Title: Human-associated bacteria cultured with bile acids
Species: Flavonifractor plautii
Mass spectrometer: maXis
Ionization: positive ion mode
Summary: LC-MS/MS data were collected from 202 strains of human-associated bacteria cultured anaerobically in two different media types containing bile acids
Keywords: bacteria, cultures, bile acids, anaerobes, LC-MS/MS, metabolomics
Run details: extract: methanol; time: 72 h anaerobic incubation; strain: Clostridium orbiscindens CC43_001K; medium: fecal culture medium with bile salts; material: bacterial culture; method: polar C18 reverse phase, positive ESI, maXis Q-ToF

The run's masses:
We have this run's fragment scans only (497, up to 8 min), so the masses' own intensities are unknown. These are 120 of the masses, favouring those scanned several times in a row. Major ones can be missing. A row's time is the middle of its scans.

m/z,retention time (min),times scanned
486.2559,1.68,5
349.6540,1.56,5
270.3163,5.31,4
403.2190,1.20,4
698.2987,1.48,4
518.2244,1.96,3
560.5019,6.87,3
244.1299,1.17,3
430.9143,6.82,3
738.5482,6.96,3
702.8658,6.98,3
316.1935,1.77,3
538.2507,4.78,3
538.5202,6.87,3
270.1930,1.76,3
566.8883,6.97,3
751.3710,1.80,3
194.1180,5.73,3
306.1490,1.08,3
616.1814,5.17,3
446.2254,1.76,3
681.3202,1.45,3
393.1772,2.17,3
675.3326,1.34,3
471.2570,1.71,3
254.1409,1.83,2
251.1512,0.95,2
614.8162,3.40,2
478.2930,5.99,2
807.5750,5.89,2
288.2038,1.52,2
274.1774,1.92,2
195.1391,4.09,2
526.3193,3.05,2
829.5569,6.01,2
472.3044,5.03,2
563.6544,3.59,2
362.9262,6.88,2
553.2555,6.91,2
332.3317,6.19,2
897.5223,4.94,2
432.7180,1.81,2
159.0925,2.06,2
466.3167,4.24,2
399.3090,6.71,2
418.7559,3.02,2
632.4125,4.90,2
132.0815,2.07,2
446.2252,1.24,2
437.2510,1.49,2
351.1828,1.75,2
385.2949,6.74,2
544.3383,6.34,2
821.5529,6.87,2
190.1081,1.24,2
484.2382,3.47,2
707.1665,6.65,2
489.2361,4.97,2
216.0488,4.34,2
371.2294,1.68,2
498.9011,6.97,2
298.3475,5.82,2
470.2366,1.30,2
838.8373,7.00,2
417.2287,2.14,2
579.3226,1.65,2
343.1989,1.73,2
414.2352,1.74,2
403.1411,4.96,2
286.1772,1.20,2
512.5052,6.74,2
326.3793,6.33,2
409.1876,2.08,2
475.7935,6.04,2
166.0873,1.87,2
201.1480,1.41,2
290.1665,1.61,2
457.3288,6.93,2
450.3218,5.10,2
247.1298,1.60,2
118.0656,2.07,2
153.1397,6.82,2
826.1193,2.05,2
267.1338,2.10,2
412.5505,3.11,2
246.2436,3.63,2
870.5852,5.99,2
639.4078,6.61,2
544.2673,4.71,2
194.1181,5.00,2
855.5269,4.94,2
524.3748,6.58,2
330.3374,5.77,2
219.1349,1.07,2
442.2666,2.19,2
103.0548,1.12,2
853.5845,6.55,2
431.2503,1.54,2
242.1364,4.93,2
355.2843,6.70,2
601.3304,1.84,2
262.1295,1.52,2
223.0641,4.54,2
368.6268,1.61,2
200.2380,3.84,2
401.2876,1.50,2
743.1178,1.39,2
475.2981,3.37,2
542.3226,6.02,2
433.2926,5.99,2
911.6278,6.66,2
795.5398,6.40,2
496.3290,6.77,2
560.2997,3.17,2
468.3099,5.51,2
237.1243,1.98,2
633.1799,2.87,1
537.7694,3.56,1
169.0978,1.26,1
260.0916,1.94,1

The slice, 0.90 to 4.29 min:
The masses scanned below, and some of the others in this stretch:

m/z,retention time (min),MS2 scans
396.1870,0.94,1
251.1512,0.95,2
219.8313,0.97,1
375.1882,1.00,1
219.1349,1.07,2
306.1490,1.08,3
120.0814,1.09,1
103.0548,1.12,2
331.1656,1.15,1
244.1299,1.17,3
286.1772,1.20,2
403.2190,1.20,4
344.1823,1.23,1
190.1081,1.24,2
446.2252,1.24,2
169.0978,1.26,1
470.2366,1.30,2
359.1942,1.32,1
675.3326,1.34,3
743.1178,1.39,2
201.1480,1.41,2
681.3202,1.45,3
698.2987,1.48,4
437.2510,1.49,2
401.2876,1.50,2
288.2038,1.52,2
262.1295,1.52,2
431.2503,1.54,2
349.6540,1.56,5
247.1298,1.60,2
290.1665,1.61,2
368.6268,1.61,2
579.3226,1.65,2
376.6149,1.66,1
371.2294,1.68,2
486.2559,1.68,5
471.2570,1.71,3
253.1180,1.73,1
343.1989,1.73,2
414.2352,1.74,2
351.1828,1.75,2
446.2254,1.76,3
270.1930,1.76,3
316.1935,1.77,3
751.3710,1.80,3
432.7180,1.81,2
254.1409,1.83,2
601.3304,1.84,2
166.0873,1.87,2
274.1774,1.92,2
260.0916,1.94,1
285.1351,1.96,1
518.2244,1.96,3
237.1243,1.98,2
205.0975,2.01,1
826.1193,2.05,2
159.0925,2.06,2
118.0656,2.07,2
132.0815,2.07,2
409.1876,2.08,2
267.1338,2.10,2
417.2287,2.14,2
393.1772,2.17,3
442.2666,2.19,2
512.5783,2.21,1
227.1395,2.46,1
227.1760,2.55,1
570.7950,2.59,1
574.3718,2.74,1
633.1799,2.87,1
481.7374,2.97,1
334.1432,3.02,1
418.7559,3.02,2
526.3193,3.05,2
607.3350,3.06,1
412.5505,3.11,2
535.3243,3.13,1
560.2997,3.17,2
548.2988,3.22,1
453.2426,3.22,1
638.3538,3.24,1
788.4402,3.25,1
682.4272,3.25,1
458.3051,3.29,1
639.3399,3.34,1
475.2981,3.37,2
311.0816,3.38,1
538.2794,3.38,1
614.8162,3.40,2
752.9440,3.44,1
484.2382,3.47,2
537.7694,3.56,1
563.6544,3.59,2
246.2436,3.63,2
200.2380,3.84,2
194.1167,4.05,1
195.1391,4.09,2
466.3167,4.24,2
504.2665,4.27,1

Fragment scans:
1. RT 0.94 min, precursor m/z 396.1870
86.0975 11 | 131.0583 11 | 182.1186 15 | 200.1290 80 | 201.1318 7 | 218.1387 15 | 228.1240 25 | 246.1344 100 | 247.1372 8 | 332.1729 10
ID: Assigned product ions: 246.1344 C11H20NO5+, 228.1240 C11H18NO4+, 218.1387 C10H20NO4+, 200.1290 C10H18NO3+, 182.1186 C10H16NO2+, 86.0975 C5H12N+. Ion formula probably C16H30NO10+. (p = 0.81)

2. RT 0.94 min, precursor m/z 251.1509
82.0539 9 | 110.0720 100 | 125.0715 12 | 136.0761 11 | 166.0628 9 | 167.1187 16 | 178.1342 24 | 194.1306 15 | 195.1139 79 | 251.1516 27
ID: Ion formula C12H19N4O2+; adduct and structure open. (p = 0.97)

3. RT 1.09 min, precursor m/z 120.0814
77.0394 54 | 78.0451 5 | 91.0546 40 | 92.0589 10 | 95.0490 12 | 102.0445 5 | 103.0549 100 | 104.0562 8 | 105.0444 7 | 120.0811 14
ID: Ion formula C8H10N+; adduct and structure open. (p = 1.00)

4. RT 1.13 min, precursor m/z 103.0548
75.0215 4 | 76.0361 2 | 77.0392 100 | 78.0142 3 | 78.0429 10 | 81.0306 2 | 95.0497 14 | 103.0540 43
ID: Ion formula C8H7+; adduct and structure open. (p = 0.99)

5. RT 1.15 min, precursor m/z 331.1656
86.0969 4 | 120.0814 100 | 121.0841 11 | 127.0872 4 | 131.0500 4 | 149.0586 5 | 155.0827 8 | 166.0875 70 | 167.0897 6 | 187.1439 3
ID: Ion formula C18H23N2O4+; adduct and structure open. (p = 0.96) Likely class: Carboxylic acids and derivatives.

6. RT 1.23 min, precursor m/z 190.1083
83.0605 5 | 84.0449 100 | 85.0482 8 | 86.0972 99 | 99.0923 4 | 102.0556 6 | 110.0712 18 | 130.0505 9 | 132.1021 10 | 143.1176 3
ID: Assigned product ions: 86.0972 C5H12N+, 84.0449 C4H6NO+. Ion formula C8H16NO4+; adduct and structure open. (p = 1.00)

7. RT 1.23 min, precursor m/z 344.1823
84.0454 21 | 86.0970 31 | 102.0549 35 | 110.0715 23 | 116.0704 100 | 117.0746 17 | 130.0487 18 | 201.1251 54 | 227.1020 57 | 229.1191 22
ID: Ion C15H26N3O6+, likely [M+H]+ of C15H25N3O6; structure open. (p = 0.95).
Chance of each structure for C15H25N3O6 [M+H]+: Glu-Val-Pro, CC(C)C(NC(=O)C(N)CCC(=O)O)C(=O)N1CCCC1C(=O)O 47%; Val-Glu-Pro, CC(C)C(N)C(=O)NC(CCC(=O)O)C(=O)N1CCCC1C(=O)O 3%; something else 50%

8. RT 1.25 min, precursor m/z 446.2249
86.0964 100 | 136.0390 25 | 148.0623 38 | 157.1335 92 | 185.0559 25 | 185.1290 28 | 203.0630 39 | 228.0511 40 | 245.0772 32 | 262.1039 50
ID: Ion C18H32N5O8+, likely [M+H]+ of C18H31N5O8; structure open. (p = 0.93)

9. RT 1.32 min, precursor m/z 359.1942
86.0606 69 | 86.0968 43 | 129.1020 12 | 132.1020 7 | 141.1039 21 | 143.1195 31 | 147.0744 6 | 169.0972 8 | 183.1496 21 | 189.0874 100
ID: Ion C15H27N4O6+, likely [M+H]+ of C15H26N4O6; structure open. (p = 0.92).
Chance of each structure for C15H26N4O6 [M+H]+: CC(C)CC(NC(=O)CN)C(=O)N1CC(O)CC1C(=O)NCC(=O)O (in silico) 10%; CCC(C)C(NC(=O)CN)C(=O)N1CC(O)CC1C(=O)NCC(=O)O (in silico) 4%; something else 86%

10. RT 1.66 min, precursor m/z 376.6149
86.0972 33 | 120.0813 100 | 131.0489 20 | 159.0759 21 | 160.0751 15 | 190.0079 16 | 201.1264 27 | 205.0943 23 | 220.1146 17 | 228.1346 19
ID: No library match. Formula: undetermined. By mass alone: 120.0813 C8H10N+, 86.0972 C5H12N+.

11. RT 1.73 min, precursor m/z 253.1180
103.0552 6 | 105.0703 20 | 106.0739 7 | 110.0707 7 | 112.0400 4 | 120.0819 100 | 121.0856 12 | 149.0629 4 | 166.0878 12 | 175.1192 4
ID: Ion C12H17N2O4+, likely [M+H]+ of C12H16N2O4; structure open. (p = 0.92)

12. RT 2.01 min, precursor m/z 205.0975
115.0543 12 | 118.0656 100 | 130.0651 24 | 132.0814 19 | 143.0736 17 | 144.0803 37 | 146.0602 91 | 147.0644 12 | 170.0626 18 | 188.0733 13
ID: Assigned product ions: 146.0602 C9H8NO+, 144.0803 C10H10N+, 130.0651 C9H8N+, 118.0656 C8H8N+. [M+H]+ of C11H12N2O2; best candidate, uncertain: Tryptophan, NC(Cc1c[nH]c2ccccc12)C(=O)O. (p = 0.70). Likely class: Indoles and derivatives.
Chance of each structure for C11H12N2O2 [M+H]+: Tryptophan, NC(Cc1c[nH]c2ccccc12)C(=O)O 70%; something else 30%

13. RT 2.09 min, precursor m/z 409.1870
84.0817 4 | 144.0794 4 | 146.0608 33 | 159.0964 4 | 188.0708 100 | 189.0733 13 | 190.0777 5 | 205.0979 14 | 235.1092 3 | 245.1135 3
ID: Comes out with scan 12, and together they fit one molecule, C11H12N2O2, as [M+H]+ there and [2M+H]+ here. The ion is then C22H25N4O4+.

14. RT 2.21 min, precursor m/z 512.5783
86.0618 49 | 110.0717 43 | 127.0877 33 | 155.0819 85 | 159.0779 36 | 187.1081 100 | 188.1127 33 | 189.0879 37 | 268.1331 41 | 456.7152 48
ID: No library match. Formula: undetermined. By mass alone: 155.0819 C7H11N2O2+, 127.0877 C6H11N2O+, 110.0717 C5H8N3+.

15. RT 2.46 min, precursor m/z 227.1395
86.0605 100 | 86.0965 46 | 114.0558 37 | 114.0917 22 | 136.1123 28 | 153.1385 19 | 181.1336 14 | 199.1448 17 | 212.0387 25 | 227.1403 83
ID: [M+H]+ of C11H18N2O3. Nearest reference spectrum cyclo(L-Leu-L-4-Hyp), N1C(=O)C2CC(O)CN2C(=O)C1CC(C)C; the fit is partial, so an isomer is as likely.

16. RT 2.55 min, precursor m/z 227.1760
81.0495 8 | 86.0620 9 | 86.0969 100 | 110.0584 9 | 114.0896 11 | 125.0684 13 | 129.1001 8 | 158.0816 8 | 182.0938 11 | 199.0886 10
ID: Ion formula probably C12H23N2O2+. (p = 0.84).
Chance of each structure for C12H22N2O2 [M+H]+: Crotetamide, CC=CC(=O)N(CC)C(CC)C(=O)N(C)C 28%; Cyclo-(Leu-Ile), CCC(C)C1N=C(O)C(CC(C)C)N=C1O 8%; something else 64%

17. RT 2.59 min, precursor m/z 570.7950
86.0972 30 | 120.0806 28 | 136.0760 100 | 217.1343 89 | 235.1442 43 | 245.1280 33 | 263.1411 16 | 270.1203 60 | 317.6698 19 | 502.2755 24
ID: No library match. Formula: undetermined. By mass alone: 120.0806 C8H10N+, 86.0972 C5H12N+.

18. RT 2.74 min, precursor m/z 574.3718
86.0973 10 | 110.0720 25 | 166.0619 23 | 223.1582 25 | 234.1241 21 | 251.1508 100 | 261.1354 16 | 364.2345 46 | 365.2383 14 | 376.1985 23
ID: Ion C29H48N7O5+, likely [M+H]+ of C29H47N7O5; structure open. (p = 0.88)

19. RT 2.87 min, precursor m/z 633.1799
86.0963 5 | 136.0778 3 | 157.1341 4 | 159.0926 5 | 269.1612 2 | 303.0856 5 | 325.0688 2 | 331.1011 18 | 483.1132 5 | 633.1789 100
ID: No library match. Formula: undetermined. By mass alone: 159.0926 C10H11N2+, 157.1341 C8H17N2O+, 86.0963 C5H12N+.

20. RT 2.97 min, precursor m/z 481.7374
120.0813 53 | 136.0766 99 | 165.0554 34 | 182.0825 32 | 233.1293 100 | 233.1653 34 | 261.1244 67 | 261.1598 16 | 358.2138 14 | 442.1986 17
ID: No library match. Formula: undetermined. By mass alone: 136.0766 C8H10NO+, 120.0813 C8H10N+.

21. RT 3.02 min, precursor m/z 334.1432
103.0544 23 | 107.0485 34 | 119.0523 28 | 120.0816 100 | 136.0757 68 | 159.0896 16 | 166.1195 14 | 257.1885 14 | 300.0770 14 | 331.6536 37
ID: Peaks explained: 136.0757 C8H10NO+, 120.0816 C8H10N+. Ion formula probably C21H20NO3+.

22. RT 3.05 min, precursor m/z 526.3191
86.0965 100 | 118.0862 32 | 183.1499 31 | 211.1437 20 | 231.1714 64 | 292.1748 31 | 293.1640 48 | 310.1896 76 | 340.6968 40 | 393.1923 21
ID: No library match. Formula: undetermined. By mass alone: 118.0862 C5H12NO2+, 86.0965 C5H12N+.

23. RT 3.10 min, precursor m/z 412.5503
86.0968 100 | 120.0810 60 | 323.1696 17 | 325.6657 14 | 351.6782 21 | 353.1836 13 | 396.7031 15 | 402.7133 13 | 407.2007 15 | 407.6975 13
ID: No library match. Formula: undetermined. By mass alone: 120.0810 C8H10N+, 86.0968 C5H12N+.

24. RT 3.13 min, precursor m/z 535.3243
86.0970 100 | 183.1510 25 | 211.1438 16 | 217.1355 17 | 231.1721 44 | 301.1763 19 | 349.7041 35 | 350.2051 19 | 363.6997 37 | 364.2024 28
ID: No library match. Formula: undetermined. By mass alone: 86.0970 C5H12N+.

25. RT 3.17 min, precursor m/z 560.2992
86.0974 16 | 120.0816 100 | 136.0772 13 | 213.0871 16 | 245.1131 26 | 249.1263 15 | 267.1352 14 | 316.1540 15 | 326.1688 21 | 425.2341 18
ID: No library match. Formula: undetermined. By mass alone: 120.0816 C8H10N+, 86.0974 C5H12N+.

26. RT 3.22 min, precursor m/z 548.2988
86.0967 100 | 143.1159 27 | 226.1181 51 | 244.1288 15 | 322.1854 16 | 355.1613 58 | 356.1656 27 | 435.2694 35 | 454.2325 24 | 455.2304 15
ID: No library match. Formula: undetermined. By mass alone: 86.0967 C5H12N+.

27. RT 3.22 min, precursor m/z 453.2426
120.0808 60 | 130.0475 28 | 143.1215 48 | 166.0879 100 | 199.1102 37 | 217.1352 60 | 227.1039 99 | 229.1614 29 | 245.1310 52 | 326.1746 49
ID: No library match. Formula: undetermined. By mass alone: 120.0808 C8H10N+.

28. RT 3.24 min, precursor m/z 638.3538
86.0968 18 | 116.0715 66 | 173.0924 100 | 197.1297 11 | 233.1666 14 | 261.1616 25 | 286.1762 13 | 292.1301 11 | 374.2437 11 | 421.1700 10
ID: Ion formula probably C34H48N5O7+. This spectrum alone may not be enough to confirm it. (p = 0.67)

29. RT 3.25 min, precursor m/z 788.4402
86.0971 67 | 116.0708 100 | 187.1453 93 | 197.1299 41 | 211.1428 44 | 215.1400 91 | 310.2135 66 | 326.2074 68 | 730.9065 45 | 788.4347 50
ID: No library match. Formula: undetermined. By mass alone: 116.0708 C5H10NO2+, 86.0971 C5H12N+.

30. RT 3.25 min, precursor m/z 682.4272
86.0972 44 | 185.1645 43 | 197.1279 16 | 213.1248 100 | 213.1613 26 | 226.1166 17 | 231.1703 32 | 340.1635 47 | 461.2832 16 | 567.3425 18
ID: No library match. Formula: undetermined. By mass alone: 86.0972 C5H12N+.

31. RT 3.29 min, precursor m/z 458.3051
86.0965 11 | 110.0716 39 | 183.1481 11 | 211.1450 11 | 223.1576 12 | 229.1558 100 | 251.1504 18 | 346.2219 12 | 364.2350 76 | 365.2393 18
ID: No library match. Formula: undetermined. By mass alone: 110.0716 C5H8N3+, 86.0965 C5H12N+.

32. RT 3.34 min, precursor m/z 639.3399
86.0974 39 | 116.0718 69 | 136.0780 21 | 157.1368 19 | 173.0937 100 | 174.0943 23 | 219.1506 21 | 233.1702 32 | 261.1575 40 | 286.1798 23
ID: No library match. Formula: undetermined. By mass alone: 116.0718 C5H10NO2+, 86.0974 C5H12N+.

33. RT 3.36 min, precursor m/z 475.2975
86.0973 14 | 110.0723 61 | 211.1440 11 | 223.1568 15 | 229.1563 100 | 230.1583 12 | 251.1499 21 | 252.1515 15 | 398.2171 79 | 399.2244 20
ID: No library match. Formula: undetermined. By mass alone: 86.0973 C5H12N+.

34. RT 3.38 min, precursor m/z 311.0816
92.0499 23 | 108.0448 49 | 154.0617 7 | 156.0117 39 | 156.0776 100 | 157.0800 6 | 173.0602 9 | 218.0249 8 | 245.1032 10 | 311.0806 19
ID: Likely Sulfadimethoxine, COc1cc(NS(=O)(=O)c2ccc(N)cc2)nc(OC)n1 (C12H14N4O4S, [M+H]+). (p = 0.79).
Chance of each structure for C12H14N4O4S [M+H]+: Sulfadimethoxine, COc1cc(NS(=O)(=O)c2ccc(N)cc2)nc(OC)n1 79%; sulphamoprine, COc1cc(OC)nc(NS(=O)(=O)c2ccc(N)cc2)n1 9%; Sulfadoxine, COc1ncnc(NS(=O)(=O)c2ccc(N)cc2)c1OC 5%; something else 7%

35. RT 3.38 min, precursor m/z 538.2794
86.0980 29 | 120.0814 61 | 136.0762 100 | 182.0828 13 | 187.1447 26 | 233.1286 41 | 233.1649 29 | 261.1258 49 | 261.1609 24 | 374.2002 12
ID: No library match. Formula: undetermined. By mass alone: 136.0762 C8H10NO+, 120.0814 C8H10N+.

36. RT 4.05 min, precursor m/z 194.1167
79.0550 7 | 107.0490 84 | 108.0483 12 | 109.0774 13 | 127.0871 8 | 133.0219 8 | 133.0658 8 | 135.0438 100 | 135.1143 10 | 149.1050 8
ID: Ion formula C11H16NO2+; adduct and structure open. (p = 0.99)

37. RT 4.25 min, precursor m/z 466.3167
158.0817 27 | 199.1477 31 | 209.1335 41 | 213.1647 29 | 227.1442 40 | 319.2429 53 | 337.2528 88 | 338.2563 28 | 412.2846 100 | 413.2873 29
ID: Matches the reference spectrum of glycocholic acid. Formula C26H43NO6, ion [M+H]+, structure CC(CCC(=O)NCC(=O)O)C1CCC2C3C(O)CC4CC(O)CCC4(C)C3CC(O)C12C. No standard was run, so an isomer is possible.

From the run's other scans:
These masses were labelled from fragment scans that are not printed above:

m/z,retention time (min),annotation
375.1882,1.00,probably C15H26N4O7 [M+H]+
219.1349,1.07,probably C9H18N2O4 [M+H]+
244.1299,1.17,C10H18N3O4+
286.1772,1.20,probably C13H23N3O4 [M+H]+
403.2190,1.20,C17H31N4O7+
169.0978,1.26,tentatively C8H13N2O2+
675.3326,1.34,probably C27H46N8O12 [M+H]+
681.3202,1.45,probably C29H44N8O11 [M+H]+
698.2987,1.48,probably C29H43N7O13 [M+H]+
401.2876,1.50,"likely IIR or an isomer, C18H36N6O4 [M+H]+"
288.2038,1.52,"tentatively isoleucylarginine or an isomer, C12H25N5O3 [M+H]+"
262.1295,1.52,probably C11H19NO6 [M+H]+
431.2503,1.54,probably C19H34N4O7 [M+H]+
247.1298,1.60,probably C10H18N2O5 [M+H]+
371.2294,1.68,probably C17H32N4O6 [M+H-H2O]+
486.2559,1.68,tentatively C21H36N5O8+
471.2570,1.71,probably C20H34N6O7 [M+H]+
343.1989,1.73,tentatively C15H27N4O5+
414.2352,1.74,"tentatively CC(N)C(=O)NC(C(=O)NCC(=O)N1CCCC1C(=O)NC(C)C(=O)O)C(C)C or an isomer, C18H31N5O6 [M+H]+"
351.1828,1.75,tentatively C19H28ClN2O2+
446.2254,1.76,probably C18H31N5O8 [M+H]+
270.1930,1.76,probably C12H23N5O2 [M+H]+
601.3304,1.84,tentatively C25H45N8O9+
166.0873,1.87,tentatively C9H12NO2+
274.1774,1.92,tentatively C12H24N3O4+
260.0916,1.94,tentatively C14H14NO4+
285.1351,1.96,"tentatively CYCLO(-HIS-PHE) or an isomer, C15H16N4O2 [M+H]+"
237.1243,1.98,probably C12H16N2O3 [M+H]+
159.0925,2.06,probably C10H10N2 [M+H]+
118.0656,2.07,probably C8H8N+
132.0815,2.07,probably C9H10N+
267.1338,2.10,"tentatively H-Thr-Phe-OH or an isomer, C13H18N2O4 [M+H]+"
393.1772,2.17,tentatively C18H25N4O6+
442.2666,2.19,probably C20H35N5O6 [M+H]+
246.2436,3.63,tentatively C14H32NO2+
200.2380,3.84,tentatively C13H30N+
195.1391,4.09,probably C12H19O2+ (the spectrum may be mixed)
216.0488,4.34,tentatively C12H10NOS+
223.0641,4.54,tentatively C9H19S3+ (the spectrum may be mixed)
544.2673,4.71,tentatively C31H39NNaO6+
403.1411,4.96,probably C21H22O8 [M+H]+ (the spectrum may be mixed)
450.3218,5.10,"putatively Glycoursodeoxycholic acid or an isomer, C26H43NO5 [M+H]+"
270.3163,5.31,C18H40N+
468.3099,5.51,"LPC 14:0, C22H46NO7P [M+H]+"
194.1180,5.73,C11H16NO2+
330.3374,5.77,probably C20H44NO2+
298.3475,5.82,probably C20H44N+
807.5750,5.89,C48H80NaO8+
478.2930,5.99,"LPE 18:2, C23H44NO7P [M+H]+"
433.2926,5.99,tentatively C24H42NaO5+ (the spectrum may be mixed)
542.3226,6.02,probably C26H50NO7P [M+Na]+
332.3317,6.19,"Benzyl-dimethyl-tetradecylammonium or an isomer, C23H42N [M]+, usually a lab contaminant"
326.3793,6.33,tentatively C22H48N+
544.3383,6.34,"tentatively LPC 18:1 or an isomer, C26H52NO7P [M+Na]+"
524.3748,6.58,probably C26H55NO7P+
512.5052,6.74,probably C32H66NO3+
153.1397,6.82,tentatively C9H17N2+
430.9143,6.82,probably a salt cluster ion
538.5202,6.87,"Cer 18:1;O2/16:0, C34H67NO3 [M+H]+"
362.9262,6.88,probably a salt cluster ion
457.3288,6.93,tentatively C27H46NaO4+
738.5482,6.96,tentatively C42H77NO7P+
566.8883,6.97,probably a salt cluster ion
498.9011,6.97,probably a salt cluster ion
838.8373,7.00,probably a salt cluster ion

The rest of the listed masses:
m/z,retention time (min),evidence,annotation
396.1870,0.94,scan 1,tentatively C16H30NO10+
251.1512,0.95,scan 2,C12H19N4O2+
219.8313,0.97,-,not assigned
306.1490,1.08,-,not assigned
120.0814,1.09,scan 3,C8H10N+
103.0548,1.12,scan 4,C8H7+
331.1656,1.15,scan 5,C18H23N2O4+
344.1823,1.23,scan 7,probably C15H25N3O6 [M+H]+
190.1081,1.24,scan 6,C8H16NO4+
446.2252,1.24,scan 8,probably C18H31N5O8 [M+H]+
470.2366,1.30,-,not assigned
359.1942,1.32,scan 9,probably C15H26N4O6 [M+H]+
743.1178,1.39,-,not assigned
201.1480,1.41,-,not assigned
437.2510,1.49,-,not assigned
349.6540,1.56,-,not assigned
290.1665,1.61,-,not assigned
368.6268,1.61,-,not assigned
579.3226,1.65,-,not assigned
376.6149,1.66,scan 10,not assigned
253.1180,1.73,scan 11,probably C12H16N2O4 [M+H]+
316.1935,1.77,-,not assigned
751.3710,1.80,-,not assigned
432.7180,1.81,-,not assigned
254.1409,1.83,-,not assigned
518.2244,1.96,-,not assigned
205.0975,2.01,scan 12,"tentatively Tryptophan, C11H12N2O2 [M+H]+"
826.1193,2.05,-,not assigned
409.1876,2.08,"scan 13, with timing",probably [2M+H]+ of the molecule that gives 205.0975 (tentatively Tryptophan)
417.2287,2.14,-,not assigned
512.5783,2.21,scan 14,not assigned
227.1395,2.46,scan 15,"tentatively cyclo(L-Leu-L-4-Hyp) or an isomer, C11H18N2O3 [M+H]+"
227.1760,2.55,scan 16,tentatively C12H23N2O2+
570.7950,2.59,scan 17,not assigned
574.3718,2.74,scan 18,probably C29H47N7O5 [M+H]+
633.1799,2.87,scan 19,not assigned
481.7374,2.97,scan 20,not assigned
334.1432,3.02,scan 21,tentatively C21H20NO3+
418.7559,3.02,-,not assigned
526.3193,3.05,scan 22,not assigned
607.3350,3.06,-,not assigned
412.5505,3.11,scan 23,not assigned
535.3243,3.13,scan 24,not assigned
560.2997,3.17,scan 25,not assigned
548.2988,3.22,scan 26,not assigned
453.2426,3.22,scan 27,not assigned
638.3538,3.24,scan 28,tentatively C34H48N5O7+
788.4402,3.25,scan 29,not assigned
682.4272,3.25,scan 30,not assigned
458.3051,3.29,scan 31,not assigned
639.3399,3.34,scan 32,not assigned
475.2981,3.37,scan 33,not assigned
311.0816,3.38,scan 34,"likely Sulfadimethoxine, C12H14N4O4S [M+H]+, often an added standard"
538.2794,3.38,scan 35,not assigned
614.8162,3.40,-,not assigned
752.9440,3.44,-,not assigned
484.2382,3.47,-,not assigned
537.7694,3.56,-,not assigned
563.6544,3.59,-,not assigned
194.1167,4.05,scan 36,C11H16NO2+
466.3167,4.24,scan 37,"putatively glycocholic acid, C26H43NO6 [M+H]+"
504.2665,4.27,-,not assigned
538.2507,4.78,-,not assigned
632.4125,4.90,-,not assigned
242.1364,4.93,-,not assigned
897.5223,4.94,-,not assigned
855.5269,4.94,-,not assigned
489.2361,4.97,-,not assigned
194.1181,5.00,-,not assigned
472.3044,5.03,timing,probably [M+Na]+ of the molecule that gives 450.3218 (putatively Glycoursodeoxycholic acid or an isomer)
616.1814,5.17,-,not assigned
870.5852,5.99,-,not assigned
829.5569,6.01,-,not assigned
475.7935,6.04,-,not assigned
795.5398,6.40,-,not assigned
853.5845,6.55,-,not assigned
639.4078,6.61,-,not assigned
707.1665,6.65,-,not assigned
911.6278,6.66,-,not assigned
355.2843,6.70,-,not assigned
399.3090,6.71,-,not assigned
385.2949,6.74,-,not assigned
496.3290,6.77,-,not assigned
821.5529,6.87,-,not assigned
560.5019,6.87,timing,probably [M+Na]+ of the molecule that gives 538.5202 (Cer 18:1;O2/16:0)
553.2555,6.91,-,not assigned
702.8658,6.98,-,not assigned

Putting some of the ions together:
- At 2.01 min, 2 masses probably come from one molecule, tentatively Tryptophan (C11H12N2O2): 205.0975 [M+H]+ and 409.1876 [2M+H]+.
- At 5.10 min, 2 masses probably come from one molecule, putatively Glycoursodeoxycholic acid or an isomer (C26H43NO5): 450.3218 [M+H]+ and 472.3044 [M+Na]+.
- At 6.87 min, 2 masses probably come from one molecule, Cer 18:1;O2/16:0 (C34H67NO3): 538.5202 [M+H]+ and 560.5019 [M+Na]+.